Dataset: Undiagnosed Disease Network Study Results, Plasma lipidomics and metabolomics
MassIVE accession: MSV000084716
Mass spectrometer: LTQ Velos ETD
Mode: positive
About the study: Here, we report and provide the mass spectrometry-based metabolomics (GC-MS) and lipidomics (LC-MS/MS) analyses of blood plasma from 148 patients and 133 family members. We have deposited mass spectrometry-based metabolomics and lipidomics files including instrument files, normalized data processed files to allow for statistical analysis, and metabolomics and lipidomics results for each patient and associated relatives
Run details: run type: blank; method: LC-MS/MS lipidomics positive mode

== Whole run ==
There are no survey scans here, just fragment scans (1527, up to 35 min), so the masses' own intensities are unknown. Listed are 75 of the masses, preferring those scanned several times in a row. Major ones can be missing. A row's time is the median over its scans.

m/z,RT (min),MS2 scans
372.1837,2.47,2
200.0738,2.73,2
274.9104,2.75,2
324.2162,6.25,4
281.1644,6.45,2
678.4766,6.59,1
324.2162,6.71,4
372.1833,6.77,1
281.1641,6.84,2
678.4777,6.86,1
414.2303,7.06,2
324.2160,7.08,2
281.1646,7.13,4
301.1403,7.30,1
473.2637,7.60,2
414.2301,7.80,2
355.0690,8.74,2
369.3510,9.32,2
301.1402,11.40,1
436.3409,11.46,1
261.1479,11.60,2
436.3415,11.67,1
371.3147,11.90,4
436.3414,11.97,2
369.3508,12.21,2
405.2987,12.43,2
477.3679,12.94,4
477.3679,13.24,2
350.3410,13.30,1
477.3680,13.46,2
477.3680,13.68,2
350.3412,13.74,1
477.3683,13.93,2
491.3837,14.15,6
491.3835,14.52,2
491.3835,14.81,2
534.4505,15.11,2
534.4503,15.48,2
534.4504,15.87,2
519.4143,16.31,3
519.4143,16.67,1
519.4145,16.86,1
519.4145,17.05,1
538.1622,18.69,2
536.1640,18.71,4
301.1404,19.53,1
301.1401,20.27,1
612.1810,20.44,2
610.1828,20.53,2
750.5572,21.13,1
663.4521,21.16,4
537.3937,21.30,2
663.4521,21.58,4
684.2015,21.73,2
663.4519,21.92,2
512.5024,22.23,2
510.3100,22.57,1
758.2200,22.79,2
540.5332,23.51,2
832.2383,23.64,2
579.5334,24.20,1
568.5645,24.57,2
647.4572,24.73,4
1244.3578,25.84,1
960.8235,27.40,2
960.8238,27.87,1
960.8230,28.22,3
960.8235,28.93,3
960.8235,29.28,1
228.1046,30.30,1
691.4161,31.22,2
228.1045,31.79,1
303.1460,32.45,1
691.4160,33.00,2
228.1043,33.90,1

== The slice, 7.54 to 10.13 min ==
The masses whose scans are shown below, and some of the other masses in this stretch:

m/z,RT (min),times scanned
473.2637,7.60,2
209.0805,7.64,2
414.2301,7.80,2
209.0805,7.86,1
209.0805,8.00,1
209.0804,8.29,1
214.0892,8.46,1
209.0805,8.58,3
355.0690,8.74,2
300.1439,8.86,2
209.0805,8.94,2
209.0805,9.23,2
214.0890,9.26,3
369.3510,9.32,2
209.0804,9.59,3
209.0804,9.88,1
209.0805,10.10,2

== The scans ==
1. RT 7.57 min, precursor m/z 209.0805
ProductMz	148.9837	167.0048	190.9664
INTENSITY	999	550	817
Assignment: Ion formula probably C11H13O4+. A better scan would help confirm this. Some main peaks are unassigned, so the spectrum may be mixed.

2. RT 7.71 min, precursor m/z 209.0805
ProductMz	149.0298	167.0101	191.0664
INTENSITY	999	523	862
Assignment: Ion formula probably C11H13O4+. Some main peaks are unassigned, so the spectrum may be mixed.

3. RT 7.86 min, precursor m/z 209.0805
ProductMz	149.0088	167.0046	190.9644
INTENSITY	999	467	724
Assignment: Ion formula probably C11H13O4+. Some main peaks are unassigned, so the spectrum may be mixed.

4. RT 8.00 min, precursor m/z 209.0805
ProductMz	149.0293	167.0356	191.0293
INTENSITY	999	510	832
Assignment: Ion formula probably C11H13O4+. A better scan would help confirm this. Some main peaks are unassigned, so the spectrum may be mixed.

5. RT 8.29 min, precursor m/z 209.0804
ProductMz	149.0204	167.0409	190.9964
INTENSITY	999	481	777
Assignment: Ion formula probably C11H13O4+. Some main peaks are unassigned, so the spectrum may be mixed.

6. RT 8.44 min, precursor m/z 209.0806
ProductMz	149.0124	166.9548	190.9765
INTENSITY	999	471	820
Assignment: Ion formula probably C11H13O4+. A better scan would help confirm this. Some main peaks are unassigned, so the spectrum may be mixed.

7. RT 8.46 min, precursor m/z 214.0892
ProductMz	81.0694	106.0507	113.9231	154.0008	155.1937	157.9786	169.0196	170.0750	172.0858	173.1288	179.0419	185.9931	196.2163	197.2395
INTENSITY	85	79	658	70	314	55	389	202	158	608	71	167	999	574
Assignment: Small ions: 81.0694 C6H9+. No formula scored well. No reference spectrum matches.

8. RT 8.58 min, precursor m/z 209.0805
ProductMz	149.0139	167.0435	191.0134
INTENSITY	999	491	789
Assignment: Ion formula probably C11H13O4+. A better scan would help confirm this. Some main peaks are unassigned, so the spectrum may be mixed.

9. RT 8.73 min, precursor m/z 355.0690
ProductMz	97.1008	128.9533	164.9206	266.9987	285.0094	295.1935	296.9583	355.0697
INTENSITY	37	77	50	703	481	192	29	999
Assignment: Likely siloxane background ion. (p = 0.95)

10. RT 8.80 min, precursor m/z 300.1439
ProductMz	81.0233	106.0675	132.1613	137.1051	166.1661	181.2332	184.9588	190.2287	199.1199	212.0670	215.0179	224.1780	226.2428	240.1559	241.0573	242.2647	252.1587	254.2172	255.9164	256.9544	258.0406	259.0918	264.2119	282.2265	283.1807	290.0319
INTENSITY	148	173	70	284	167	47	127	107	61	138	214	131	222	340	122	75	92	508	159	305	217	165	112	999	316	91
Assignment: Ion formula probably C15H18N5O2+. A better scan would help confirm this.

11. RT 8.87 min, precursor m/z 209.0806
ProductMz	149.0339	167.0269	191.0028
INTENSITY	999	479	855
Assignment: Ion formula probably C11H13O4+. A better scan would help confirm this. Some main peaks are unassigned, so the spectrum may be mixed.

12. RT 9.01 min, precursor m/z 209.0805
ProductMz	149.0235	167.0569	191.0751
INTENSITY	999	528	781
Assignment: Ion formula C11H13O4+; adduct and structure open. A better scan would help confirm this. Some main peaks are unassigned, so the spectrum may be mixed.

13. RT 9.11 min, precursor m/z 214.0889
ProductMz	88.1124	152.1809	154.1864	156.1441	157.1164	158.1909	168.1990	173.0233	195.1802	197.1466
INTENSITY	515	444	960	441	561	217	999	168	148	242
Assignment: Small ions: 88.1124 C5H14N+. No formula scored well. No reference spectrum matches.

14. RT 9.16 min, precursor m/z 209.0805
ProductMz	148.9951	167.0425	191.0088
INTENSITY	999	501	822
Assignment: Ion formula probably C11H13O4+. A better scan would help confirm this. Some main peaks are unassigned, so the spectrum may be mixed.

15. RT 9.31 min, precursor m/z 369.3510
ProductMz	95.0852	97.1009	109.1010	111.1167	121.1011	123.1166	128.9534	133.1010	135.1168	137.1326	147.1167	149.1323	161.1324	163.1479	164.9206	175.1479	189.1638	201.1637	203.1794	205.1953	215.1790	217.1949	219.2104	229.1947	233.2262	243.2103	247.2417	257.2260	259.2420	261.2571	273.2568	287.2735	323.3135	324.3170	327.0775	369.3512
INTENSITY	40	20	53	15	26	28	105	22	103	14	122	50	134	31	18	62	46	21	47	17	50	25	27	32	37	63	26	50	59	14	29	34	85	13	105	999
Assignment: Tentatively Cholesterol, CC(C)CCCC(C)C1CCC2C3CC=C4CC(O)CCC4(C)C3CCC12C (C27H46O, [M+H-H2O]+). (p = 0.60). Class: Steroids and steroid derivatives.
Fragment ions:
369.3512: C27H45+ precursor
287.2735: C21H35+ loss of C6H10
273.2568: C20H33+ loss of C7H12
261.2571: C19H33+ loss of C8H12
259.2420: C19H31+ loss of C8H14
257.2260: C19H29+ loss of C8H16
247.2417: C18H31+ loss of C9H14
243.2103: C18H27+ loss of C9H18
233.2262: C17H29+ loss of C10H16
229.1947: C17H25+ loss of C10H20
219.2104: C16H27+ loss of C11H18
217.1949: C16H25+ loss of C11H20
215.1790: C16H23+ loss of C11H22
205.1953: C15H25+ loss of C12H20
203.1794: C15H23+ loss of C12H22
201.1637: C15H21+ loss of C12H24
189.1638: C14H21+ loss of C13H24
175.1479: C13H19+ loss of C14H26
163.1479: C12H19+
161.1324: C12H17+
149.1323: C11H17+
147.1167: C11H15+
137.1326: C10H17+
135.1168: C10H15+
133.1010: C10H13+
123.1166: C9H15+
121.1011: C9H13+
111.1167: C8H15+
109.1010: C8H13+
97.1009: C7H13+
95.0852: C7H11+
Candidates for C27H46O [M+H-H2O]+, with the chance of each:
Cholesterol, CC(C)CCCC(C)C1CCC2C3CC=C4CC(O)CCC4(C)C3CCC12C: 0.60
none of these: 0.40

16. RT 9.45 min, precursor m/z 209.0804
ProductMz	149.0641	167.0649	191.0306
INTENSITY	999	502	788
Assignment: Ion C11H13O4+, likely [M+H]+ of C11H12O4; structure open. Some main peaks are unassigned, so the spectrum may be mixed.

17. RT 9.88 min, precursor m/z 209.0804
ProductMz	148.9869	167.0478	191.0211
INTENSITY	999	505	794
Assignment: Ion formula probably C11H13O4+. A better scan would help confirm this. Some main peaks are unassigned, so the spectrum may be mixed.

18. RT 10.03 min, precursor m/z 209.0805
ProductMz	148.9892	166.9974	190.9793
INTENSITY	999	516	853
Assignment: Ion formula probably C11H13O4+. Some main peaks are unassigned, so the spectrum may be mixed.

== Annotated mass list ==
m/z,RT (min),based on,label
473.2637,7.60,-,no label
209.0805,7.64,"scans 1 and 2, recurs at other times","tentatively C11H13O4+ (the spectrum may be mixed) (perhaps background, or a peak's tail)"
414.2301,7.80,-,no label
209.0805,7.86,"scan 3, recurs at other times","tentatively C11H13O4+ (the spectrum may be mixed) (perhaps background, or a peak's tail)"
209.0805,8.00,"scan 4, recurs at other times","tentatively C11H13O4+ (the spectrum may be mixed) (perhaps background, or a peak's tail)"
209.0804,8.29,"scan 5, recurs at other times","tentatively C11H13O4+ (the spectrum may be mixed) (perhaps background, or a peak's tail)"
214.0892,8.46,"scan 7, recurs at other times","no label (perhaps background, or a peak's tail)"
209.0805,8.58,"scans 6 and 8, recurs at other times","tentatively C11H13O4+ (the spectrum may be mixed) (perhaps background, or a peak's tail)"
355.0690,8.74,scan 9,probably a siloxane background ion
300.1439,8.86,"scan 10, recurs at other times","tentatively C15H18N5O2+ (perhaps background, or a peak's tail)"
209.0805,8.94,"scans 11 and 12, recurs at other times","tentatively C11H13O4+ (the spectrum may be mixed) (perhaps background, or a peak's tail)"
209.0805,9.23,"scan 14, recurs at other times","tentatively C11H13O4+ (the spectrum may be mixed) (perhaps background, or a peak's tail)"
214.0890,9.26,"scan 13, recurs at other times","no label (perhaps background, or a peak's tail)"
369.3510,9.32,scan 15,"tentatively Cholesterol, C27H46O [M+H-H2O]+"
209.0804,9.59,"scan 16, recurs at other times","probably C11H12O4 [M+H]+ (the spectrum may be mixed) (perhaps background, or a peak's tail)"
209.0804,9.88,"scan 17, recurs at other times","tentatively C11H13O4+ (the spectrum may be mixed) (perhaps background, or a peak's tail)"
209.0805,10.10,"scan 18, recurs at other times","tentatively C11H13O4+ (the spectrum may be mixed) (perhaps background, or a peak's tail)"